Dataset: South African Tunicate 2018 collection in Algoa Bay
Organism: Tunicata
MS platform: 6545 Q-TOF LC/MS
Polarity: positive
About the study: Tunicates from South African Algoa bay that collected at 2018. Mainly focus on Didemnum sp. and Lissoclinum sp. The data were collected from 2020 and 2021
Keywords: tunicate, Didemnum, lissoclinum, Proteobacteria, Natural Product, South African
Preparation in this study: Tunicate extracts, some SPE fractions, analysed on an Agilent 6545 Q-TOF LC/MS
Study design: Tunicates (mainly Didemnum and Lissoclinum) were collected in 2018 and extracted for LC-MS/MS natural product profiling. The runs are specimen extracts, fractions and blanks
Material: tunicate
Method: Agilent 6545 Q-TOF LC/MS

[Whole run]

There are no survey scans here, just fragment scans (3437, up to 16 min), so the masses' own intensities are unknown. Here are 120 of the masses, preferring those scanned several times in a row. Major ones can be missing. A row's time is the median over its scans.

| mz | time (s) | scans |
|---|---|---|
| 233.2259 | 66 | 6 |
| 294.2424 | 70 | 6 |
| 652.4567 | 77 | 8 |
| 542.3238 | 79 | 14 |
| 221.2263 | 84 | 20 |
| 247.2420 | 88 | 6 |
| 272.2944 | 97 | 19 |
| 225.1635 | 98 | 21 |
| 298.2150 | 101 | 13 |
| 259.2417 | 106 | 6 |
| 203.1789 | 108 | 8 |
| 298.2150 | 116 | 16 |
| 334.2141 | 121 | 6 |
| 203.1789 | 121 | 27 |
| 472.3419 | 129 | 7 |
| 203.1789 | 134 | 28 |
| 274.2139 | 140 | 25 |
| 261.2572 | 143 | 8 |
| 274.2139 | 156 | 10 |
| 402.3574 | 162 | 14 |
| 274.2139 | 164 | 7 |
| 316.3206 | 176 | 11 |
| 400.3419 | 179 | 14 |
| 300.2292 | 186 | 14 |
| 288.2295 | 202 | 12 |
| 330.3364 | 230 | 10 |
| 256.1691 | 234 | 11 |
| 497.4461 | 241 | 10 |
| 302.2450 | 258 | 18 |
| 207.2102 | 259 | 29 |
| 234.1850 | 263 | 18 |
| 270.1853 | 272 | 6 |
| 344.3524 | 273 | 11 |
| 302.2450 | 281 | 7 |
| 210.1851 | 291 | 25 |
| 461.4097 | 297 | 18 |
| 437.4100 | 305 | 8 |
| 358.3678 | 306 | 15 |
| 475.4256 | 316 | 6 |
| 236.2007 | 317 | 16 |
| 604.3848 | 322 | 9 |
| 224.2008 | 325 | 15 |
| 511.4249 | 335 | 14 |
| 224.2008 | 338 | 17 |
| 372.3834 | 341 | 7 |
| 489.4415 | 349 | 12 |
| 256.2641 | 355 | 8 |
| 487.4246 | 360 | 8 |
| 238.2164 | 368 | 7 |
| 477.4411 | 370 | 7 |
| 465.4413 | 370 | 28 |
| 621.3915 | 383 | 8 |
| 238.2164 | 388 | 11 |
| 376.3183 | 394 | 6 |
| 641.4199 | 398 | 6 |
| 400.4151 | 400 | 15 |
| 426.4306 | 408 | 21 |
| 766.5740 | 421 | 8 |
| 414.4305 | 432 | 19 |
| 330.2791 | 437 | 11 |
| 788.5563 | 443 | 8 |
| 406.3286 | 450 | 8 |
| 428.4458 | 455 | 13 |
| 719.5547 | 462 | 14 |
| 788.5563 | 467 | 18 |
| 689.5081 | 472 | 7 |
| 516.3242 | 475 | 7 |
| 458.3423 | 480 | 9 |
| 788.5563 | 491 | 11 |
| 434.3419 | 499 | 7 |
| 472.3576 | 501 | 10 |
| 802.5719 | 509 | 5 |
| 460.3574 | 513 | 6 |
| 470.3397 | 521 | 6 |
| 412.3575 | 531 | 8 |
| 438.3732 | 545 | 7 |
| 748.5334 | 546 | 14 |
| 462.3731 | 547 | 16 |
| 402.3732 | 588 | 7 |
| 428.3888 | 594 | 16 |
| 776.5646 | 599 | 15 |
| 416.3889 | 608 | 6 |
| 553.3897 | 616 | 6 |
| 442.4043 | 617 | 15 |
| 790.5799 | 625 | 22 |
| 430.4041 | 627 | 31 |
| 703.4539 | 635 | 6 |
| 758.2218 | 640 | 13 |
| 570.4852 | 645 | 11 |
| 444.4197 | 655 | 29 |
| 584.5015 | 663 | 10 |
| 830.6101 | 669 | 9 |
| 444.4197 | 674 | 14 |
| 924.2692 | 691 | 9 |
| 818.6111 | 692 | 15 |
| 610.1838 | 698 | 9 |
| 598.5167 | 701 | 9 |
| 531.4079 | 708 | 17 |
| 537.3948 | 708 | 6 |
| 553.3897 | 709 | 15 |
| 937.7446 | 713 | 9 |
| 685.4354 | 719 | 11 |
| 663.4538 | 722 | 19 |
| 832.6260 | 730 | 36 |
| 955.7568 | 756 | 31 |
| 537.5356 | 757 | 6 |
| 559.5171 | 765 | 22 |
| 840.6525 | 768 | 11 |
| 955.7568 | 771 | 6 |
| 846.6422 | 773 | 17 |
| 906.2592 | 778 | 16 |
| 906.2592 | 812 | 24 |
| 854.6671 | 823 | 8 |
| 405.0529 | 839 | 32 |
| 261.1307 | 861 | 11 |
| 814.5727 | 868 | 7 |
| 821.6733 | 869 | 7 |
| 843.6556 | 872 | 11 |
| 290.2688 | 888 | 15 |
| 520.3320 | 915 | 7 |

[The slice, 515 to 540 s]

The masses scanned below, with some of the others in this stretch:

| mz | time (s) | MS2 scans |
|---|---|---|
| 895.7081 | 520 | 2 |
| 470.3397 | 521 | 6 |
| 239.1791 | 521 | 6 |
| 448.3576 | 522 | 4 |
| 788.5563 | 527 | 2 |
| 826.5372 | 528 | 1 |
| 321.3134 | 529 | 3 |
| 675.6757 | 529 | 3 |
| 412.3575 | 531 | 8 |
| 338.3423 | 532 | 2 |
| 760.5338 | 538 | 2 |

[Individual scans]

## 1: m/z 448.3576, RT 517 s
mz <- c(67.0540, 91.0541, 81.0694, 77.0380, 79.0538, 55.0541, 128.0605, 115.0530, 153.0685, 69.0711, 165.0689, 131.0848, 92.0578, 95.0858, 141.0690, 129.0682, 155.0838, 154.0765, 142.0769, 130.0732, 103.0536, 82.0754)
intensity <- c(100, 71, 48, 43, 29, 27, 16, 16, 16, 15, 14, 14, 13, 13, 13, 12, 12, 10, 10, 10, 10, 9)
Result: Ranked ion formulas (unconfirmed): C31H46NO+, score 0.78. The first would be C31H45NO as [M+H]+. Assuming C31H46NO+: fragment formulas: 165.0689 C13H9+, 141.0690 C11H9+, 131.0848 C10H11+, 103.0536 C8H7+, 95.0858 C7H11+, 91.0541 C7H7+, 81.0694 C6H9+, 79.0538 C6H7+, 77.0380 C6H5+, 67.0540 C5H7+, 55.0541 C4H7+. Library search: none.

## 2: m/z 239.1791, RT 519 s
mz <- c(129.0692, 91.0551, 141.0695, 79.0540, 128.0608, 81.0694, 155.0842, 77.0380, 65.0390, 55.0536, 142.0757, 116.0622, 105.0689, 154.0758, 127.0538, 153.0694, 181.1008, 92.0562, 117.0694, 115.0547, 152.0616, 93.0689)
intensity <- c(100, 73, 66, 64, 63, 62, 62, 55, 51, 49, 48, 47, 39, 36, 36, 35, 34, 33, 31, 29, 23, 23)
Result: Tentative composition C18H23+. Estimated probability 0.88.
Peak assignments:
  181.1008 = C14H13+
  153.0694 = C12H9+
  141.0695 = C11H9+
  129.0692 = C10H9+
  127.0538 = C10H7+
  117.0694 = C9H9+
  116.0622 = C9H8+•
  115.0547 = C9H7+
  105.0689 = C8H9+
  93.0689 = C7H9+
  91.0551 = C7H7+
  81.0694 = C6H9+
  79.0540 = C6H7+
  77.0380 = C6H5+
  65.0390 = C5H5+
  55.0536 = C4H7+

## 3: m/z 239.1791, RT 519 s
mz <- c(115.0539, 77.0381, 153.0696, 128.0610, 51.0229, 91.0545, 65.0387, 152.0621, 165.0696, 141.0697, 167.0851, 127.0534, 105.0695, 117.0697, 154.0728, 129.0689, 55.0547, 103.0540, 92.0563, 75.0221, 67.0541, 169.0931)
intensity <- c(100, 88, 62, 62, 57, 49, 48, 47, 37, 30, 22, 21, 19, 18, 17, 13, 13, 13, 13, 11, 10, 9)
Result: Tentative composition C18H23+. Estimated probability 0.88.
Peak assignments:
  167.0851 = C13H11+
  153.0696 = C12H9+
  141.0697 = C11H9+
  129.0689 = C10H9+
  128.0610 = C10H8+•
  127.0534 = C10H7+
  117.0697 = C9H9+
  115.0539 = C9H7+
  105.0695 = C8H9+
  103.0540 = C8H7+
  91.0545 = C7H7+
  77.0381 = C6H5+
  67.0541 = C5H7+
  65.0387 = C5H5+
  55.0547 = C4H7+
  51.0229 = C4H3+

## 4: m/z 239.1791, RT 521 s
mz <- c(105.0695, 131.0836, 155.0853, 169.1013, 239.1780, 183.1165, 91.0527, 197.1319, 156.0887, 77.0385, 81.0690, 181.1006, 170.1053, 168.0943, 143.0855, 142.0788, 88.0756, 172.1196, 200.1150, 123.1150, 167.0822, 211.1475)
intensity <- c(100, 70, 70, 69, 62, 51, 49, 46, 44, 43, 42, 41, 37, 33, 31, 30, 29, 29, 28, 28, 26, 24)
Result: Tentative composition C18H23+.

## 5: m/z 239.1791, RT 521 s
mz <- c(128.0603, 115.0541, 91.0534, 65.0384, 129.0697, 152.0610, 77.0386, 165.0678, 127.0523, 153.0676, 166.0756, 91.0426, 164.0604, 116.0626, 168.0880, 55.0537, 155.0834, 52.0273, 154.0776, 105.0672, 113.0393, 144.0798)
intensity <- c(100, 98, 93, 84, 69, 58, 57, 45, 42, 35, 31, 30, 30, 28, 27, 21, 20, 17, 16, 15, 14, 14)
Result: Tentative composition C18H23+. The call may need more than this one scan.

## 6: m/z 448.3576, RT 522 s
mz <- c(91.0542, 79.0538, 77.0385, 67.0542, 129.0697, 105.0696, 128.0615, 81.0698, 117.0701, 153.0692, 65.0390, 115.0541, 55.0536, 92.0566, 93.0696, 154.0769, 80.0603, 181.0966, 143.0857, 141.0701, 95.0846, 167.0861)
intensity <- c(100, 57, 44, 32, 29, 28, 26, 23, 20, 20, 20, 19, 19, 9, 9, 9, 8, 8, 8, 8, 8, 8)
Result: Ranked ion formulas (unconfirmed): C31H46NO+, score 0.79. The first would be C31H45NO as [M+H]+. Assuming C31H46NO+: assigned ions: 167.0861 C13H11+, 153.0692 C12H9+, 143.0857 C11H11+, 141.0701 C11H9+, 129.0697 C10H9+, 117.0701 C9H9+, 115.0541 C9H7+, 105.0696 C8H9+, 95.0846 C7H11+, 93.0696 C7H9+, 91.0542 C7H7+, 81.0698 C6H9+, 79.0538 C6H7+, 77.0385 C6H5+, 67.0542 C5H7+, 65.0390 C5H5+, 55.0536 C4H7+. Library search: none.

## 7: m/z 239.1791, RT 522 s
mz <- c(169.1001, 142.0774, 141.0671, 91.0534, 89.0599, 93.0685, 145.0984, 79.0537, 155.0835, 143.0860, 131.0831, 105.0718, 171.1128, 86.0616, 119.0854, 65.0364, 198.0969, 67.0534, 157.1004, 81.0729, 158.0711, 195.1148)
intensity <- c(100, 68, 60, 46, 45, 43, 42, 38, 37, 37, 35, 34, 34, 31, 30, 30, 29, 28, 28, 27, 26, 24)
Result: Tentative composition C18H23+. A better scan would help confirm this. Much of the strong signal is not assigned to this ion.

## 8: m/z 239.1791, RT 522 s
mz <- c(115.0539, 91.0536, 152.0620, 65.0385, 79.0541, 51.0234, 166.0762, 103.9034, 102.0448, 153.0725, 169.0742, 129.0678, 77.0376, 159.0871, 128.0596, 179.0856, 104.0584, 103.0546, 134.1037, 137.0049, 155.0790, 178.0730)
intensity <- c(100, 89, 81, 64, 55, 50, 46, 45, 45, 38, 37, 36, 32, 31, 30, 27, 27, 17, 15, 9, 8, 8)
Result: Tentative composition C18H23+. The call may need more than this one scan.

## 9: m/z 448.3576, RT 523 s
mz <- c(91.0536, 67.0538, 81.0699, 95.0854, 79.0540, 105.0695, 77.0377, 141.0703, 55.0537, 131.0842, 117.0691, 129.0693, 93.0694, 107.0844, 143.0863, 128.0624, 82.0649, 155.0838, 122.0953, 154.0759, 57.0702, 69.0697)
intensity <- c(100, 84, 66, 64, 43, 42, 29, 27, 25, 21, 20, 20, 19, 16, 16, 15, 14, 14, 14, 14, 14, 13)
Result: Ranked ion formulas (unconfirmed): C31H46NO+, score 0.77. The first would be C31H45NO as [M+H]+. Assuming C31H46NO+: peaks explained: 143.0863 C11H11+, 141.0703 C11H9+, 129.0693 C10H9+, 117.0691 C9H9+, 105.0695 C8H9+, 95.0854 C7H11+, 93.0694 C7H9+, 91.0536 C7H7+, 82.0649 C5H8N+, 81.0699 C6H9+, 79.0540 C6H7+, 77.0377 C6H5+, 69.0697 C5H9+, 67.0538 C5H7+, 57.0702 C4H9+, 55.0537 C4H7+. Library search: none.

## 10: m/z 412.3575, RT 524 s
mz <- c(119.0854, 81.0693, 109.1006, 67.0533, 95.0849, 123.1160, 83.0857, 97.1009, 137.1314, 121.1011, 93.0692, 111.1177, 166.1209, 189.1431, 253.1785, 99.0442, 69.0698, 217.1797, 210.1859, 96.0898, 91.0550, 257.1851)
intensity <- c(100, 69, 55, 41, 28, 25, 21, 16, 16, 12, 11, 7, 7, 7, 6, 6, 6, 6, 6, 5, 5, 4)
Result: Tentative composition C28H46NO+. Estimated probability 0.90.
Peak assignments:
  210.1859 = C13H24NO+
  123.1160 = C9H15+
  121.1011 = C9H13+
  119.0854 = C9H11+
  111.1177 = C8H15+
  109.1006 = C8H13+
  97.1009 = C7H13+
  95.0849 = C7H11+
  93.0692 = C7H9+
  91.0550 = C7H7+
  83.0857 = C6H11+
  81.0693 = C6H9+
  69.0698 = C5H9+
  67.0533 = C5H7+

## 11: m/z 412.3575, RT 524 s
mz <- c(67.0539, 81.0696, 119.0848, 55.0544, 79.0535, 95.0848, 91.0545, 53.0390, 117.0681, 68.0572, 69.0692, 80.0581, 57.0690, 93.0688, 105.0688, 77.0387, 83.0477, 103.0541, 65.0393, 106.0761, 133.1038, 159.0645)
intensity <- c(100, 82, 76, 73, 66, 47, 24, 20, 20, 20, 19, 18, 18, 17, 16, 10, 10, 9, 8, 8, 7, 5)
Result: Tentative composition C28H46NO+. Estimated probability 0.90.
Peak assignments:
  119.0848 = C9H11+
  103.0541 = C8H7+
  95.0848 = C7H11+
  91.0545 = C7H7+
  81.0696 = C6H9+
  79.0535 = C6H7+
  77.0387 = C6H5+
  69.0692 = C5H9+
  67.0539 = C5H7+
  65.0393 = C5H5+
  57.0690 = C4H9+
  55.0544 = C4H7+
  53.0390 = C4H5+

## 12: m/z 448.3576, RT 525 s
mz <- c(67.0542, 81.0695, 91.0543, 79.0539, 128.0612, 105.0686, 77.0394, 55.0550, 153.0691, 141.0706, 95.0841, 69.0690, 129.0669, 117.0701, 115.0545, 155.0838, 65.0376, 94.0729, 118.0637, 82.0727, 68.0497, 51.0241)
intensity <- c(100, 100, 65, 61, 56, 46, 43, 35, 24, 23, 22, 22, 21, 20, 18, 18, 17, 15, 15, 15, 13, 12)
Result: Ranked ion formulas (unconfirmed): C31H46NO+, score 0.83. The first would be C31H45NO as [M+H]+. Assuming C31H46NO+: peaks explained: 153.0691 C12H9+, 141.0706 C11H9+, 117.0701 C9H9+, 115.0545 C9H7+, 91.0543 C7H7+, 81.0695 C6H9+, 79.0539 C6H7+, 77.0394 C6H5+, 69.0690 C5H9+, 68.0497 C4H6N+, 67.0542 C5H7+, 65.0376 C5H5+, 55.0550 C4H7+. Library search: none.

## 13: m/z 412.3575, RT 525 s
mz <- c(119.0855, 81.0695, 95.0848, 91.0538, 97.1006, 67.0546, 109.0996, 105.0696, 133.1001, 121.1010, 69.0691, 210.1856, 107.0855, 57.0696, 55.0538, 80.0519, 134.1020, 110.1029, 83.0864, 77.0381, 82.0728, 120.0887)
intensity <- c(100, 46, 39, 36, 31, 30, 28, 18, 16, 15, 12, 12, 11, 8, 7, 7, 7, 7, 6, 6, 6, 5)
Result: Tentative composition C28H46NO+. Estimated probability 0.90.
Peak assignments:
  210.1856 = C13H24NO+
  121.1010 = C9H13+
  119.0855 = C9H11+
  107.0855 = C8H11+
  105.0696 = C8H9+
  97.1006 = C7H13+
  95.0848 = C7H11+
  91.0538 = C7H7+
  83.0864 = C6H11+
  81.0695 = C6H9+
  77.0381 = C6H5+
  69.0691 = C5H9+
  67.0546 = C5H7+
  57.0696 = C4H9+
  55.0538 = C4H7+

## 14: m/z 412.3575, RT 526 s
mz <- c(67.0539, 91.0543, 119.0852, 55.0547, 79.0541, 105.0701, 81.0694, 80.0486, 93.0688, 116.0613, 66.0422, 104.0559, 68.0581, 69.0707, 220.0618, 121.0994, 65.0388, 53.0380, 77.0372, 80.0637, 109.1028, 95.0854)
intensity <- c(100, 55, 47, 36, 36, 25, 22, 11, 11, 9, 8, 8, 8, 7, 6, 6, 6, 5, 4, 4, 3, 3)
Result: Tentative composition C28H46NO+. Estimated probability 0.90.
Peak assignments:
  119.0852 = C9H11+
  105.0701 = C8H9+
  91.0543 = C7H7+
  81.0694 = C6H9+
  80.0486 = C5H6N+
  79.0541 = C6H7+
  69.0707 = C5H9+
  67.0539 = C5H7+
  65.0388 = C5H5+
  55.0547 = C4H7+
  53.0380 = C4H5+

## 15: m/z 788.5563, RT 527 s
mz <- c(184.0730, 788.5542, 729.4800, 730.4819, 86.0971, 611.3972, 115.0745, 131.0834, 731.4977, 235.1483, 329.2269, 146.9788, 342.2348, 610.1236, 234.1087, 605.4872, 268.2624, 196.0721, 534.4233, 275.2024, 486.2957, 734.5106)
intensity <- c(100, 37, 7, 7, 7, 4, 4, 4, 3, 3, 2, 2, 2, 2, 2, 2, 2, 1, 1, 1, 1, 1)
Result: Tentative composition C44H80NNaO7P+. Estimated probability 0.58. Class: Glycerophospholipids.
Peak assignments:
  788.5542 = C44H80NNaO7P+ (precursor)
  730.4819 = C40H70NNaO7P+
  729.4800 = C41H71NaO7P+
  86.0971 = C5H12N+

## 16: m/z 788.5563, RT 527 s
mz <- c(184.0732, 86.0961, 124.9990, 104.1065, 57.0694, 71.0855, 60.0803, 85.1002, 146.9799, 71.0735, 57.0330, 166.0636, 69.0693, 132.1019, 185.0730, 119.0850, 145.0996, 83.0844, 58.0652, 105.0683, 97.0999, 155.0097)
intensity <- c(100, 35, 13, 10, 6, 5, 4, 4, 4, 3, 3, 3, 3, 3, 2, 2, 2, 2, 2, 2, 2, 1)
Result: Tentative composition C44H80NNaO7P+. Estimated probability 0.89.
Peak assignments:
  104.1065 = C5H14NO+
  86.0961 = C5H12N+
  85.1002 = C6H13+
  71.0855 = C5H11+
  60.0803 = C3H10N+
  57.0694 = C4H9+

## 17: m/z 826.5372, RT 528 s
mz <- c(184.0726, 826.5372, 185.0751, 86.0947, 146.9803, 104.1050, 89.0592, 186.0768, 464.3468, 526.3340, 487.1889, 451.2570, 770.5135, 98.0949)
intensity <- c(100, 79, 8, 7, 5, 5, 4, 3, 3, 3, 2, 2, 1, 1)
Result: Lipid PC 40:10 (C48H76NO8P, [M+H]+); chains and positions are not fixed. Estimated probability 0.96.
Peak assignments:
  826.5372 = C48H77NO8P+ (precursor)
  184.0726 = C5H15NO4P+

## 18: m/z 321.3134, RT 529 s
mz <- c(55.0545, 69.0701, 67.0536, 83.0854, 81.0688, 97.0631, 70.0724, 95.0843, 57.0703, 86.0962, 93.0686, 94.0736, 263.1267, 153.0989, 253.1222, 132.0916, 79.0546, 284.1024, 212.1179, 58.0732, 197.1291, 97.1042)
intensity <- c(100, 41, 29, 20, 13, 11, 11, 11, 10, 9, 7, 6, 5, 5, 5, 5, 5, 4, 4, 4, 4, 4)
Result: Tentative composition C22H41O+. A better scan would help confirm this. Estimated probability 0.73.
Peak assignments:
  83.0854 = C6H11+
  79.0546 = C6H7+
  69.0701 = C5H9+
  67.0536 = C5H7+
  57.0703 = C4H9+
  55.0545 = C4H7+

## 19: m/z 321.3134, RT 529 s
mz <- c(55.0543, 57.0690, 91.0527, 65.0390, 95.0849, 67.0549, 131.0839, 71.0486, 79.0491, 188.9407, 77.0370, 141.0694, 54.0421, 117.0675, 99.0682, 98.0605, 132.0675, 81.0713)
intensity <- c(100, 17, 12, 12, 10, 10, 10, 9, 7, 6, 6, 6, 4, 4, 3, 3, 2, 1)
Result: Tentative composition C22H41O+. A better scan would help confirm this. Estimated probability 0.73.
Peak assignments:
  95.0849 = C7H11+
  71.0486 = C4H7O+
  67.0549 = C5H7+
  65.0390 = C5H5+
  57.0690 = C4H9+
  55.0543 = C4H7+

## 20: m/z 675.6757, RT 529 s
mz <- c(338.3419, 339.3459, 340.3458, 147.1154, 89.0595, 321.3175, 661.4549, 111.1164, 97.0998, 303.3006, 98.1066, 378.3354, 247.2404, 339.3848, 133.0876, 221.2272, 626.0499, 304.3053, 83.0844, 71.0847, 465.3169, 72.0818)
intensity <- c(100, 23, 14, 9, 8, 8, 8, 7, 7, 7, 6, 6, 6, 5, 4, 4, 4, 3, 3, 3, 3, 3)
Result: Tentative composition C44H87N2O2+. Estimated probability 0.57.
Peak assignments:
  378.3354 = C24H44NO2+
  338.3419 = C22H44NO+
  303.3006 = C17H39N2O2+
  111.1164 = C8H15+

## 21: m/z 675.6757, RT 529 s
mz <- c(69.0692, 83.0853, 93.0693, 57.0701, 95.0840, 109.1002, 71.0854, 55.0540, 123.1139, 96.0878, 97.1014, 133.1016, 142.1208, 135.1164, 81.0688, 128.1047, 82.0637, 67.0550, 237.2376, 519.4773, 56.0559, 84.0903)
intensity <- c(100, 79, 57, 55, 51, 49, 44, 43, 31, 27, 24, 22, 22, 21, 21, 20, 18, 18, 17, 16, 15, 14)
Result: The ion is C44H87N2O2+. Estimated probability 1.00.
Peak assignments:
  135.1164 = C10H15+
  133.1016 = C10H13+
  109.1002 = C8H13+
  97.1014 = C7H13+
  93.0693 = C7H9+
  83.0853 = C6H11+
  81.0688 = C6H9+
  71.0854 = C5H11+
  69.0692 = C5H9+
  67.0550 = C5H7+
  57.0701 = C4H9+
  55.0540 = C4H7+

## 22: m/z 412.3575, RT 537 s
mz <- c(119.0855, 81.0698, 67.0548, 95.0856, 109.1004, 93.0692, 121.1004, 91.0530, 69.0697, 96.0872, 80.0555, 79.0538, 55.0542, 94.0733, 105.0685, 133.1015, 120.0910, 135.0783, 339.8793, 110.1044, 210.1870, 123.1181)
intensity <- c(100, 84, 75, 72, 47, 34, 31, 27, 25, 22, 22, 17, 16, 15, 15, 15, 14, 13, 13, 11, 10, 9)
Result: Tentative composition C28H46NO+. Estimated probability 0.90.
Peak assignments:
  133.1015 = C10H13+
  121.1004 = C9H13+
  119.0855 = C9H11+
  109.1004 = C8H13+
  95.0856 = C7H11+
  93.0692 = C7H9+
  81.0698 = C6H9+
  79.0538 = C6H7+
  69.0697 = C5H9+
  67.0548 = C5H7+
  55.0542 = C4H7+

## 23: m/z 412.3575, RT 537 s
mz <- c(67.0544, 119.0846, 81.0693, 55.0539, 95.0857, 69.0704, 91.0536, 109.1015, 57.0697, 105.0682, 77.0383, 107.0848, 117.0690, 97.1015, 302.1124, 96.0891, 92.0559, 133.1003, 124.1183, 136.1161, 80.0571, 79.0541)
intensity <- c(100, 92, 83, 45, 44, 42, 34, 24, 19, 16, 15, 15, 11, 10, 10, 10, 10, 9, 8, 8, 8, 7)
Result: Tentative composition C28H46NO+. Estimated probability 0.90.
Peak assignments:
  133.1003 = C10H13+
  119.0846 = C9H11+
  117.0690 = C9H9+
  109.1015 = C8H13+
  107.0848 = C8H11+
  97.1015 = C7H13+
  95.0857 = C7H11+
  91.0536 = C7H7+
  81.0693 = C6H9+
  79.0541 = C6H7+
  77.0383 = C6H5+
  69.0704 = C5H9+
  67.0544 = C5H7+
  57.0697 = C4H9+
  55.0539 = C4H7+

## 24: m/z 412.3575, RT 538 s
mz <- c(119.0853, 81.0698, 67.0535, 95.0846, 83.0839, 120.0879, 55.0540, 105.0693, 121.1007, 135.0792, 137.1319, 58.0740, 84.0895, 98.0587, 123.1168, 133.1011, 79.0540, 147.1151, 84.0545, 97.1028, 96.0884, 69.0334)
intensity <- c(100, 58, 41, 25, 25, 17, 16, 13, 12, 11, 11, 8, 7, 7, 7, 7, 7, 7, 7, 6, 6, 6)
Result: Tentative composition C28H46NO+. Estimated probability 0.90.
Peak assignments:
  137.1319 = C10H17+
  133.1011 = C10H13+
  123.1168 = C9H15+
  121.1007 = C9H13+
  119.0853 = C9H11+
  105.0693 = C8H9+
  95.0846 = C7H11+
  81.0698 = C6H9+
  79.0540 = C6H7+
  69.0334 = C4H5O+
  67.0535 = C5H7+
  55.0540 = C4H7+

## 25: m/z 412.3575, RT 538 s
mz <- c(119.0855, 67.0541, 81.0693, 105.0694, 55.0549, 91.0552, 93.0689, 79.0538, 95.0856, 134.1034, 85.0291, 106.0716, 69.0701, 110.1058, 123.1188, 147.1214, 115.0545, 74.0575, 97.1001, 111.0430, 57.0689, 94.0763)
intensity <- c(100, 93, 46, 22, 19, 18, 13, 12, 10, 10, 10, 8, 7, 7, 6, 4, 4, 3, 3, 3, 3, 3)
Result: Tentative composition C28H46NO+. Estimated probability 0.90.
Peak assignments:
  119.0855 = C9H11+
  115.0545 = C9H7+
  105.0694 = C8H9+
  95.0856 = C7H11+
  93.0689 = C7H9+
  81.0693 = C6H9+
  79.0538 = C6H7+
  69.0701 = C5H9+
  67.0541 = C5H7+
  55.0549 = C4H7+

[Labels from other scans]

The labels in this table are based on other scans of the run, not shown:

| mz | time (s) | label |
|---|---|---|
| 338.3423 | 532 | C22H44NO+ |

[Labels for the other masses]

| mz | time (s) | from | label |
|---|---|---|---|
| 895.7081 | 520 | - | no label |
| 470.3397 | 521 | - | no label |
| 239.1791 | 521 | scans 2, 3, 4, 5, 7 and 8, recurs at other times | tentatively C18H23+ (perhaps background, or a peak's tail) |
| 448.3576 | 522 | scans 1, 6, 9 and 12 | no label |
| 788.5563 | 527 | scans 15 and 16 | tentatively C44H80NNaO7P+ |
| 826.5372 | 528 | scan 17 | PC 40:10, C48H76NO8P [M+H]+ |
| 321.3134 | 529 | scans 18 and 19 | tentatively C22H41O+ |
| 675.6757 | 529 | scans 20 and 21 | tentatively C44H87N2O2+ |
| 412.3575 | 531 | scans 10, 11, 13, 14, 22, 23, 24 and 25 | tentatively C28H46NO+ |
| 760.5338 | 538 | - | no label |